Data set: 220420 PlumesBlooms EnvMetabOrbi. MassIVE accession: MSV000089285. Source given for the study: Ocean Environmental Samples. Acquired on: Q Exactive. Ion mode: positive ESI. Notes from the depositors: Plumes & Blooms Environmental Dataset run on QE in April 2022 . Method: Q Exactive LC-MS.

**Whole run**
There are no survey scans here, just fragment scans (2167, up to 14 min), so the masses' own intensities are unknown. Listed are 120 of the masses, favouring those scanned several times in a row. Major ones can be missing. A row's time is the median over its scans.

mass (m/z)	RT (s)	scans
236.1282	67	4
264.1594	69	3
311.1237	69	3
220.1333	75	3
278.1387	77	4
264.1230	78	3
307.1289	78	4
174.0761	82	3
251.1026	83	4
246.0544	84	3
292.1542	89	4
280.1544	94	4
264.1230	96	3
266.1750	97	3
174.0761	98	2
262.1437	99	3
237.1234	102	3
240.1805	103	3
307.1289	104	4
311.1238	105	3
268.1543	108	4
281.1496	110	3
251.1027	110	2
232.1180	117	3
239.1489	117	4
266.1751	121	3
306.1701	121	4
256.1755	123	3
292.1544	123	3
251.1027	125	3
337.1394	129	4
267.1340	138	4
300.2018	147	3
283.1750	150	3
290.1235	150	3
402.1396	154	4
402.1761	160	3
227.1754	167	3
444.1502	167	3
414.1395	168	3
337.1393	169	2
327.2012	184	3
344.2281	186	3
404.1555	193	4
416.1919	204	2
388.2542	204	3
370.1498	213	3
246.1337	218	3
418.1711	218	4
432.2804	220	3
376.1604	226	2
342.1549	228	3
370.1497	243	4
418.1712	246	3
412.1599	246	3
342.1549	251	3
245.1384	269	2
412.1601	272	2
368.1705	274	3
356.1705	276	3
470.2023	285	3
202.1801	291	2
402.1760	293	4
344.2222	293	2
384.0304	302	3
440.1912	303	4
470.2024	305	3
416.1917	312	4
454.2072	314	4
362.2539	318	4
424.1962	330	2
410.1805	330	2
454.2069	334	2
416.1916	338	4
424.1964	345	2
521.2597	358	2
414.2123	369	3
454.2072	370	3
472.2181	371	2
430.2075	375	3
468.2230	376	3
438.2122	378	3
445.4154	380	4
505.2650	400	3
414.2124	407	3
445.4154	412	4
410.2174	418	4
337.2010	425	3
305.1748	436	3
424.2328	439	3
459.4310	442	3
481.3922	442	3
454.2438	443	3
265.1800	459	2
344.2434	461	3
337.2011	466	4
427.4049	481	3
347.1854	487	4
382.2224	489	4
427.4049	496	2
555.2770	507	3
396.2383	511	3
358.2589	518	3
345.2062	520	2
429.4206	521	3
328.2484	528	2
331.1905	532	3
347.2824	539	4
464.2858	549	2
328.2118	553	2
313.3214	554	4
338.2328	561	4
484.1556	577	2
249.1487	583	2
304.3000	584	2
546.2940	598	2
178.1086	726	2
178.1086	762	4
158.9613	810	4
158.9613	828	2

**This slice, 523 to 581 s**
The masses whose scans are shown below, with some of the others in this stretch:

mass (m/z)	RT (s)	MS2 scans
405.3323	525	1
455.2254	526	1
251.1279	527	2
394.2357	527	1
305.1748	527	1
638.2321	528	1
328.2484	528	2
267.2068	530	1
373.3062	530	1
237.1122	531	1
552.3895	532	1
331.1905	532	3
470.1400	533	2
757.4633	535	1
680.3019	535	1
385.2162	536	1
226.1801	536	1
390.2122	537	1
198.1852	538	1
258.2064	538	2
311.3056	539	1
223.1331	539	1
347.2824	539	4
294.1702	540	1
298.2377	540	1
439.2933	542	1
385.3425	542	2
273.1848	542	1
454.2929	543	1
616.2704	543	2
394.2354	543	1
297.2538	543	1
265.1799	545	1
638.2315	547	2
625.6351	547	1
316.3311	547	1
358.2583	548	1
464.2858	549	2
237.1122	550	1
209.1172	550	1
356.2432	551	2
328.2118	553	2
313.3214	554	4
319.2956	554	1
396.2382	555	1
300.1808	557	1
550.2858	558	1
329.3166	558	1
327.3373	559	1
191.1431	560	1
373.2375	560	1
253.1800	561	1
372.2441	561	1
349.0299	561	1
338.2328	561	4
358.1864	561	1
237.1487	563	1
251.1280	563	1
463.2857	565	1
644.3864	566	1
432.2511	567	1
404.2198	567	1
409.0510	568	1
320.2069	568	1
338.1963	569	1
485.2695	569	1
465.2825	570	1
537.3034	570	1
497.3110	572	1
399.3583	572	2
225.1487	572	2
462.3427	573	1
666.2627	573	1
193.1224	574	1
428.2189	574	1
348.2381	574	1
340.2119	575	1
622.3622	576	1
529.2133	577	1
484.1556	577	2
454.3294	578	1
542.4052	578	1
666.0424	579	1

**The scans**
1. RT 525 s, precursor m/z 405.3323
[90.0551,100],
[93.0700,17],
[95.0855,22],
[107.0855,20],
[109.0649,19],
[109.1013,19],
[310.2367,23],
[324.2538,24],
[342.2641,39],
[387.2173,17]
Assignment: Low-mass fragments fit 109.1013 C8H13+, 109.0649 C7H9O+, 107.0855 C8H11+, 95.0855 C7H11+, 93.0700 C7H9+, 90.0551 C3H8NO2+. Candidate ion formulas, none certain: C21H45N2O5+, score 0.49. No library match.

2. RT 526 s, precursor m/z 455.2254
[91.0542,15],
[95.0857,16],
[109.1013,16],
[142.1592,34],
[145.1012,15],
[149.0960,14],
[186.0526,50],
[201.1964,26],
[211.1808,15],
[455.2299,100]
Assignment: Low-mass fragments fit 149.0960 C10H13O+, 145.1012 C11H13+, 142.1592 C9H20N+, 109.1013 C8H13+, 95.0857 C7H11+, 91.0542 C7H7+. Formula: undetermined. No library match.

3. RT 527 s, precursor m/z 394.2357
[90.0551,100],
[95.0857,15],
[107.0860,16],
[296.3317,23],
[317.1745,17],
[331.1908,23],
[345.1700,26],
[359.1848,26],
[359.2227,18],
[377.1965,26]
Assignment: Best ion formula, uncertain: C20H37KNO4+. Another ion of the same compound would help confirm this. Confidence 0.50.
Fragment ions:
- m/z 359.2227 C20H34KNO2+•
- m/z 331.1908 C18H30KNO2+•
- m/z 317.1745 C17H28KNO2+•
- m/z 107.0860 C8H11+
- m/z 95.0857 C7H11+
- m/z 90.0551 C3H8NO2+

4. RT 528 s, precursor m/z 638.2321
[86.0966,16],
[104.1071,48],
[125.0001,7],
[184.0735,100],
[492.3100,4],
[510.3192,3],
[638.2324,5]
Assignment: Low-mass fragments fit 104.1071 C5H14NO+, 86.0966 C5H12N+. Candidate ion formulas, none certain: C30H37N3NaO11+, score 0.30. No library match.

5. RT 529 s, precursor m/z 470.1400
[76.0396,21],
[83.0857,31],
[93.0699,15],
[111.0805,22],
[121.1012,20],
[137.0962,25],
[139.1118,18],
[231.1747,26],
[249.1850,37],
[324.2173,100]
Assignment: Low-mass fragments fit 139.1118 C9H15O+, 137.0962 C9H13O+, 121.1012 C9H13+, 111.0805 C7H11O+, 93.0699 C7H9+, 83.0857 C6H11+, 76.0396 C2H6NO2+. Formula: undetermined. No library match.

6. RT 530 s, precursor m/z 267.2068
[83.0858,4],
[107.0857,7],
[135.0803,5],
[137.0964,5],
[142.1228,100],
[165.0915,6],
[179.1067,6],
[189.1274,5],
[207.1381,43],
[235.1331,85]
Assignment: Likely formula C15H26N2O2 ([M+H]+, ion C15H27N2O2+). Confidence 0.86.
Fragment ions:
- m/z 207.1381 C13H19O2+
- m/z 189.1274 C13H17O+
- m/z 179.1067 C11H15O2+
- m/z 165.0915 C10H13O2+
- m/z 142.1228 C8H16NO+
- m/z 137.0964 C9H13O+
- m/z 135.0803 C9H11O+
- m/z 107.0857 C8H11+
- m/z 83.0858 C6H11+

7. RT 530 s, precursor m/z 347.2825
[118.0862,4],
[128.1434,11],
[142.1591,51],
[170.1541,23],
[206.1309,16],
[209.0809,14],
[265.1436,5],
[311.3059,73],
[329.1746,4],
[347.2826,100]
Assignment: Losses from the precursor: HCl to 311.3059. Low-mass fragments fit 170.1541 C10H20NO+, 142.1591 C9H20N+, 128.1434 C8H18N+, 118.0862 C5H12NO2+. Formula: undetermined. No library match.

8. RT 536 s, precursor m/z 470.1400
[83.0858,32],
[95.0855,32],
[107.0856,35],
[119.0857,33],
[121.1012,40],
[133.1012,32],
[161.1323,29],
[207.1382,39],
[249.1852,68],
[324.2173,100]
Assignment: Low-mass fragments fit 161.1323 C12H17+, 133.1012 C10H13+, 121.1012 C9H13+, 119.0857 C9H11+, 107.0856 C8H11+, 95.0855 C7H11+, 83.0858 C6H11+. Formula: undetermined. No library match.

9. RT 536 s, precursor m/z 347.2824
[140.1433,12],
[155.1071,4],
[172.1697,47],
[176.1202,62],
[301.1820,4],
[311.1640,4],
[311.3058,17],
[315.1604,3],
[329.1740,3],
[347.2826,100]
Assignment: Losses from the precursor: HCl to 311.3058. Low-mass fragments fit 172.1697 C10H22NO+, 140.1433 C9H18N+. Formula: undetermined. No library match.

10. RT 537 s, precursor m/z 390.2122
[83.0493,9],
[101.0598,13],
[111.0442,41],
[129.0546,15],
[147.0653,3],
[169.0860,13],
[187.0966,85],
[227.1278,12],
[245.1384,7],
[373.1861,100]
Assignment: Ion formula C18H32NO8+; adduct and structure open. Confidence 1.00.
Fragment ions:
- m/z 373.1861 C18H29O8+
- m/z 245.1384 C12H21O5+
- m/z 227.1278 C12H19O4+
- m/z 187.0966 C9H15O4+
- m/z 169.0860 C9H13O3+
- m/z 129.0546 C6H9O3+
- m/z 111.0442 C6H7O2+
- m/z 101.0598 C5H9O2+
- m/z 83.0493 C5H7O+

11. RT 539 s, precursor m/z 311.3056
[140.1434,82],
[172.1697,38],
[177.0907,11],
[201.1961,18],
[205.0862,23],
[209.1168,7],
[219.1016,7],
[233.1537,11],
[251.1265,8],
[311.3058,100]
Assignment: Likely formula C19H38N2O ([M+H]+, ion C19H39N2O+). Confidence 0.90.
Fragment ions:
- m/z 311.3058 precursor
- m/z 201.1961 C11H25N2O+
- m/z 172.1697 C10H22NO+
- m/z 140.1434 C9H18N+

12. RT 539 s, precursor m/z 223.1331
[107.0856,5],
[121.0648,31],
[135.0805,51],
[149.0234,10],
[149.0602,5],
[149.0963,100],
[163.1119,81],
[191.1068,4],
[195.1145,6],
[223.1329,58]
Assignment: Level 3: related to the [M+H-H2O]+ ion of Methyl jasmonate, CCC=CCC1C(=O)CCC1CC(=O)OC, with +O (+15.9949 Da). 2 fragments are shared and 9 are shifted. That gives C13H19O3+. Suggests an extra oxygen (hydroxylated or oxidized form). The scaffold is a hypothesis.
Fragment ions:
- m/z 223.1329 precursor
- m/z 191.1068 C12H15O2+
- m/z 163.1119 C11H15O+
- m/z 149.0963 C10H13O+
- m/z 149.0602 C9H9O2+
- m/z 135.0805 C9H11O+
- m/z 121.0648 C8H9O+
- m/z 107.0856 C8H11+

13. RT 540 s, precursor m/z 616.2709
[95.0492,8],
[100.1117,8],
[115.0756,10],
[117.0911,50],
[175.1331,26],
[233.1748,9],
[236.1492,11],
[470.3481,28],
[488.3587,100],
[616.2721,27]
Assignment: Low-mass fragments fit 117.0911 C6H13O2+, 115.0756 C6H11O2+, 100.1117 C6H14N+, 95.0492 C6H7O+. Formula: undetermined. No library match.

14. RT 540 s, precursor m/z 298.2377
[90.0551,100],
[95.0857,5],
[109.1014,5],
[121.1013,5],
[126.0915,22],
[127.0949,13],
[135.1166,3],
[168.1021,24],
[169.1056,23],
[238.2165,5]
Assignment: Tentatively the lipid FA 14:1 amide of alanine (C17H31NO3, [M+H]+). Confidence 0.54.
Fragment ions:
- m/z 238.2165 C15H28NO+
- m/z 168.1021 C9H14NO2+
- m/z 126.0915 C7H12NO+
- m/z 121.1013 C9H13+
- m/z 109.1014 C8H13+
- m/z 95.0857 C7H11+
- m/z 90.0551 C3H8NO2+

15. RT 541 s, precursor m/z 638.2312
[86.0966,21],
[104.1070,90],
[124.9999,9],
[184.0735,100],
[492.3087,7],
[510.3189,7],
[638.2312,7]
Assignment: Low-mass fragments fit 104.1070 C5H14NO+, 86.0966 C5H12N+. Formula: undetermined. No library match.

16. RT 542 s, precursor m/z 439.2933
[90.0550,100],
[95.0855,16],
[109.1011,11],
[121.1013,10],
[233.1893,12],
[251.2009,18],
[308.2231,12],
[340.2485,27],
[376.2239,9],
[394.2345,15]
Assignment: Losses from the precursor: C2H7N to 394.2345. Low-mass fragments fit 121.1013 C9H13+, 109.1011 C8H13+, 95.0855 C7H11+, 90.0550 C3H8NO2+. Formula: undetermined. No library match.

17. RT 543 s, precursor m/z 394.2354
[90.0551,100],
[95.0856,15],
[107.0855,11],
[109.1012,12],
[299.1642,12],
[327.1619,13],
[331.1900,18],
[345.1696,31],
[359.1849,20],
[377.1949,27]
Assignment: Low-mass fragments fit 109.1012 C8H13+, 107.0855 C8H11+, 95.0856 C7H11+, 90.0551 C3H8NO2+. Candidate ion formulas, none certain: C18H37NO6P+, score 0.09. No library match.

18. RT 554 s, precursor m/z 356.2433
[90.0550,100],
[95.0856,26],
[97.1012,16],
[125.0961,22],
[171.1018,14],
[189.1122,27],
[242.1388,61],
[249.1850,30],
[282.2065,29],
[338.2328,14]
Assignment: Likely formula C19H33NO5 ([M+H]+, ion C19H34NO5+). Confidence 0.91.
Fragment ions:
- m/z 338.2328 C19H32NO4+
- m/z 282.2065 C16H28NO3+
- m/z 249.1850 C16H25O2+
- m/z 242.1388 C12H20NO4+
- m/z 189.1122 C9H17O4+
- m/z 171.1018 C9H15O3+
- m/z 125.0961 C8H13O+
- m/z 97.1012 C7H13+
- m/z 95.0856 C7H11+
- m/z 90.0550 C3H8NO2+

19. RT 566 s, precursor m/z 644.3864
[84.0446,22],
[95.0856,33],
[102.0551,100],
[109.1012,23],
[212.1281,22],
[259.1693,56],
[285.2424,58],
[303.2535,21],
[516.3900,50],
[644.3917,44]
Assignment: Ion formula C29H58NO14+; adduct and structure open. Confidence 0.99. Likely class: Glycerolipids.
Fragment ions:
- m/z 644.3917 precursor
- m/z 303.2535 C17H35O4+
- m/z 285.2424 C17H33O3+
- m/z 259.1693 C17H23O2+
- m/z 212.1281 C11H18NO3+
- m/z 109.1012 C8H13+
- m/z 95.0856 C7H11+

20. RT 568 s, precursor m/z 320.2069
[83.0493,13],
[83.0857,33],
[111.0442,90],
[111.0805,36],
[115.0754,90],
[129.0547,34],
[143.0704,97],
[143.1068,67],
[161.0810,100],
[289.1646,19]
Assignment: Likely formula C15H26O6 ([M+NH4]+, ion C15H30NO6+). Confidence 1.00.
Fragment ions:
- m/z 289.1646 C14H25O6+
- m/z 161.0810 C7H13O4+
- m/z 143.1068 C8H15O2+
- m/z 143.0704 C7H11O3+
- m/z 129.0547 C6H9O3+
- m/z 115.0754 C6H11O2+
- m/z 111.0805 C7H11O+
- m/z 111.0442 C6H7O2+
- m/z 83.0857 C6H11+
- m/z 83.0493 C5H7O+

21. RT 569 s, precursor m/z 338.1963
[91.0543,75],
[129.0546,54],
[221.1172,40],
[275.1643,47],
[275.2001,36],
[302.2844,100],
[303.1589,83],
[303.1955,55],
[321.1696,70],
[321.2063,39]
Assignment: Ion formula C18H28NO5+; adduct and structure open. Confidence 0.99.
Fragment ions:
- m/z 321.1696 C18H25O5+
- m/z 303.1589 C18H23O4+
- m/z 275.1643 C17H23O3+
- m/z 221.1172 C13H17O3+
- m/z 129.0546 C6H9O3+
- m/z 91.0543 C7H7+

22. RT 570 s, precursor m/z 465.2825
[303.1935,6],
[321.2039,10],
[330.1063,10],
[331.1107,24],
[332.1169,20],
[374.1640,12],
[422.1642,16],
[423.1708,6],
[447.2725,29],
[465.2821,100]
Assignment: Likely formula C24H42O7 ([M+Na]+, ion C24H42NaO7+).

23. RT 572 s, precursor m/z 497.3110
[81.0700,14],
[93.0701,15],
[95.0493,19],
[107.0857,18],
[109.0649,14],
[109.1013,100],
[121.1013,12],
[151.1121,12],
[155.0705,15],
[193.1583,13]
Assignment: Likely formula C27H44O8 ([M+H]+, ion C27H45O8+). Confidence 0.85.
Fragment ions:
- m/z 193.1583 C13H21O+
- m/z 155.0705 C8H11O3+
- m/z 151.1121 C10H15O+
- m/z 121.1013 C9H13+
- m/z 109.1013 C8H13+
- m/z 109.0649 C7H9O+
- m/z 107.0857 C8H11+
- m/z 95.0493 C6H7O+
- m/z 93.0701 C7H9+
- m/z 81.0700 C6H9+

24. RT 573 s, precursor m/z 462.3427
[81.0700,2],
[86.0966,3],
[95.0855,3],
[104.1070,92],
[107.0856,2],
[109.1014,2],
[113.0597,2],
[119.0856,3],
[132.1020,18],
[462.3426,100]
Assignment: Tentatively LDGCC 14:0, CCCCCCCCCCCCCC(=O)OCC(O)COC(OCC[N+](C)(C)C)C(=O)[O-] or a related isomer (C24H47NO7, [M+H]+). Confidence 0.66.
Ranked candidates for C24H47NO7 [M+H]+:
- 0.44 LDGCC 14:0, CCCCCCCCCCCCCC(=O)OCC(O)COC(OCC[N+](C)(C)C)C(=O)[O-]
- 0.56 not listed
Fragment ions:
- m/z 462.3426 precursor
- m/z 132.1020 C6H14NO2+
- m/z 104.1070 C5H14NO+

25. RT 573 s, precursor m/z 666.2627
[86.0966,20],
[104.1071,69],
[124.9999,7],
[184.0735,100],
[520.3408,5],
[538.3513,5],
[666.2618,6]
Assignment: Low-mass fragments fit 104.1071 C5H14NO+, 86.0966 C5H12N+. Formula: undetermined. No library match.

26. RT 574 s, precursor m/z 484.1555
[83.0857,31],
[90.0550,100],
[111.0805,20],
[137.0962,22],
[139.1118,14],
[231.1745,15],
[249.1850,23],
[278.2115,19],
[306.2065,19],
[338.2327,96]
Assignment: Low-mass fragments fit 139.1118 C9H15O+, 137.0962 C9H13O+, 111.0805 C7H11O+, 90.0550 C3H8NO2+, 83.0857 C6H11+. Formula: undetermined. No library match.

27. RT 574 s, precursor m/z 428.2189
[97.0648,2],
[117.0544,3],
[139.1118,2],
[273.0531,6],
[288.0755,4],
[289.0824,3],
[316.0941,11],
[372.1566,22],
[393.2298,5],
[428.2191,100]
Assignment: Reads as metal adduct ion. Confidence 0.66.

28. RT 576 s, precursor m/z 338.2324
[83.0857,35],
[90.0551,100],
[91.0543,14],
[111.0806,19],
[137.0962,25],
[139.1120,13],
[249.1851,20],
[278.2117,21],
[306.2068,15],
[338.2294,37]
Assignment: Ion formula C19H32NO4+; adduct and structure open. Confidence 1.00.
Fragment ions:
- m/z 338.2294 precursor
- m/z 306.2068 C18H28NO3+
- m/z 278.2117 C17H28NO2+
- m/z 249.1851 C16H25O2+
- m/z 139.1120 C9H15O+
- m/z 137.0962 C9H13O+
- m/z 111.0806 C7H11O+
- m/z 91.0543 C7H7+
- m/z 90.0551 C3H8NO2+
- m/z 83.0857 C6H11+

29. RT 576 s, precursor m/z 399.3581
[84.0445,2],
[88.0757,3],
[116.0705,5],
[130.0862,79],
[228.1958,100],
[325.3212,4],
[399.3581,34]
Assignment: Likely formula C23H46N2O3 ([M+H]+, ion C23H47N2O3+). Confidence 0.96.
Fragment ions:
- m/z 399.3581 precursor
- m/z 228.1958 C13H26NO2+
- m/z 130.0862 C6H12NO2+
- m/z 116.0705 C5H10NO2+

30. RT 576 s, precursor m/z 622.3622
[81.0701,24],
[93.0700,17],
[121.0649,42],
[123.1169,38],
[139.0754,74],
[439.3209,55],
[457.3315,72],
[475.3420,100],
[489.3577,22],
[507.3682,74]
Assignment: Best ion formula, uncertain: C30H56NO10S+. Confidence 0.75.
Fragment ions:
- m/z 475.3420 C29H47O5+
- m/z 457.3315 C29H45O4+
- m/z 439.3209 C29H43O3+
- m/z 139.0754 C8H11O2+
- m/z 123.1169 C9H15+
- m/z 121.0649 C8H9O+
- m/z 93.0700 C7H9+
- m/z 81.0701 C6H9+

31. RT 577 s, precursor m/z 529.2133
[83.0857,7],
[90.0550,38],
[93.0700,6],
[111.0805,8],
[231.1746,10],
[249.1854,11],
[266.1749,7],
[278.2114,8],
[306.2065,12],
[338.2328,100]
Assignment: Low-mass fragments fit 111.0805 C7H11O+, 93.0700 C7H9+, 90.0550 C3H8NO2+, 83.0857 C6H11+. Formula: undetermined. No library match.

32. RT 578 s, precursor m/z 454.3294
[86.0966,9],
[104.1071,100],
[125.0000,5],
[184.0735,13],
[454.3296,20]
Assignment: Probably LPC O-14:0, C22H48NO6P, as [M+H]+. Confidence 0.80.
Fragment ions:
- m/z 454.3296 precursor
- m/z 184.0735 C5H15NO4P+
- m/z 125.0000 C2H6O4P+
- m/z 104.1071 C5H14NO+
- m/z 86.0966 C5H12N+

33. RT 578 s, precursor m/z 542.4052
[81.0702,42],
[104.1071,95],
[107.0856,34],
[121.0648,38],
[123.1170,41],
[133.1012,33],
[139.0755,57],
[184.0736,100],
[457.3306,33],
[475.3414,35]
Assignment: Low-mass fragments fit 139.0755 C8H11O2+, 133.1012 C10H13+, 123.1170 C9H15+, 121.0648 C8H9O+, 107.0856 C8H11+, 104.1071 C5H14NO+, 81.0702 C6H9+. Formula: undetermined. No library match.

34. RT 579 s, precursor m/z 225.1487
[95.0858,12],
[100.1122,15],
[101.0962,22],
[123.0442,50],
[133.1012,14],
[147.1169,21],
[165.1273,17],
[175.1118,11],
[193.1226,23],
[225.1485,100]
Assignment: Likely formula C13H20O3 ([M+H]+, ion C13H21O3+). Confidence 0.96.
Fragment ions:
- m/z 225.1485 precursor
- m/z 193.1226 C12H17O2+
- m/z 175.1118 C12H15O+
- m/z 165.1273 C11H17O+
- m/z 147.1169 C11H15+
- m/z 133.1012 C10H13+
- m/z 123.0442 C7H7O2+
- m/z 101.0962 C6H13O+
- m/z 95.0858 C7H11+

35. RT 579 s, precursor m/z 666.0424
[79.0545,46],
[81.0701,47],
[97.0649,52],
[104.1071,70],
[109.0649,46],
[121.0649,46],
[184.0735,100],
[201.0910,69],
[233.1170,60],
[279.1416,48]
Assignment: Low-mass fragments fit 121.0649 C8H9O+, 109.0649 C7H9O+, 104.1071 C5H14NO+, 97.0649 C6H9O+, 81.0701 C6H9+, 79.0545 C6H7+. Formula: undetermined. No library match.

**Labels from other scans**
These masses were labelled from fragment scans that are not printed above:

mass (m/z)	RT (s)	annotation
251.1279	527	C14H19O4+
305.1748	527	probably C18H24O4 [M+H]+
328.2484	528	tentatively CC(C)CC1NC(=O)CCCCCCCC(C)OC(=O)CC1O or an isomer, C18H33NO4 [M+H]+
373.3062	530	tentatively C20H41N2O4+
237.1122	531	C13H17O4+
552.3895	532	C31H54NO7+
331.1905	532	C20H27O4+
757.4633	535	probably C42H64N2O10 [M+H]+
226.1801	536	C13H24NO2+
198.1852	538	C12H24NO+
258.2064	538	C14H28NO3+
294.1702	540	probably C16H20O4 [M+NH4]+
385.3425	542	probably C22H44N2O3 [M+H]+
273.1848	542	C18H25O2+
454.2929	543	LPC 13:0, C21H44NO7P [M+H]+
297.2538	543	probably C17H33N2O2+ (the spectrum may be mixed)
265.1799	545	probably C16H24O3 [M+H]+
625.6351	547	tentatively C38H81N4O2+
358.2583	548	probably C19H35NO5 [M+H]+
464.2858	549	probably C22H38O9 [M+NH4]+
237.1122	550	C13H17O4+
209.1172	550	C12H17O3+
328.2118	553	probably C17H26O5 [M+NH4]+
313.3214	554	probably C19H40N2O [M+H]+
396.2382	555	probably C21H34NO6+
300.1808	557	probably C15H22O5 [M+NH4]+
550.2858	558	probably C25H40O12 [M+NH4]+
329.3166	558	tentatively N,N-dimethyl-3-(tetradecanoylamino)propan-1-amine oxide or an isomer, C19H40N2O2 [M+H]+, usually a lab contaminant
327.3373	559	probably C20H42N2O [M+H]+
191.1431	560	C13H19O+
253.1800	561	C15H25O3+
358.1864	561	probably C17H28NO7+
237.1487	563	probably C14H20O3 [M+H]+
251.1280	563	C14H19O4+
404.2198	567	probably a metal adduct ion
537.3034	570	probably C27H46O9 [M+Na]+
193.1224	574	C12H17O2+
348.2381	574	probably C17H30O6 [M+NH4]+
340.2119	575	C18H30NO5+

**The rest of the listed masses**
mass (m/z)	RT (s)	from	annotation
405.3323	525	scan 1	unknown
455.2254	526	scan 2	unknown
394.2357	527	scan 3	tentatively C20H37KNO4+
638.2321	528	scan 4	unknown
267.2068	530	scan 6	probably C15H26N2O2 [M+H]+
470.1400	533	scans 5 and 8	unknown
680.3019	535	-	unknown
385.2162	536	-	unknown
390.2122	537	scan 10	C18H32NO8+
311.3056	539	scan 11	probably C19H38N2O [M+H]+
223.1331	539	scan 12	C13H19O3+
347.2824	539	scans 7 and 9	unknown
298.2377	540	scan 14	tentatively FA 14:1 amide of alanine, C17H31NO3 [M+H]+
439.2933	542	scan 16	unknown
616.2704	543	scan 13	unknown
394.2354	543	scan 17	unknown
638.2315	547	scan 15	unknown
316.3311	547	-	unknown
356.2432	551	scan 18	probably C19H33NO5 [M+H]+
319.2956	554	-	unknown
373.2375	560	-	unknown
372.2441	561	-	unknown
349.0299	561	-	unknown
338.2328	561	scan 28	C19H32NO4+
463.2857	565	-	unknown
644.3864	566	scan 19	C29H58NO14+
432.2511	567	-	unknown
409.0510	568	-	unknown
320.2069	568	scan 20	probably C15H26O6 [M+NH4]+
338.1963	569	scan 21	C18H28NO5+
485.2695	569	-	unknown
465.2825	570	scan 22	probably C24H42O7 [M+Na]+
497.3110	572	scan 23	probably C27H44O8 [M+H]+
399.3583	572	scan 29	probably C23H46N2O3 [M+H]+
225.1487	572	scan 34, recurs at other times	probably C13H20O3 [M+H]+ (perhaps background, or a peak's tail)
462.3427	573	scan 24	tentatively LDGCC 14:0 or an isomer, C24H47NO7 [M+H]+
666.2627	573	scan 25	unknown
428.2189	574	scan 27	probably a metal adduct ion
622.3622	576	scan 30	tentatively C30H56NO10S+
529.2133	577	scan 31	unknown
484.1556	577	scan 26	unknown
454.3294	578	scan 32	likely LPC O-14:0, C22H48NO6P [M+H]+
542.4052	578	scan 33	unknown
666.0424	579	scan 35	unknown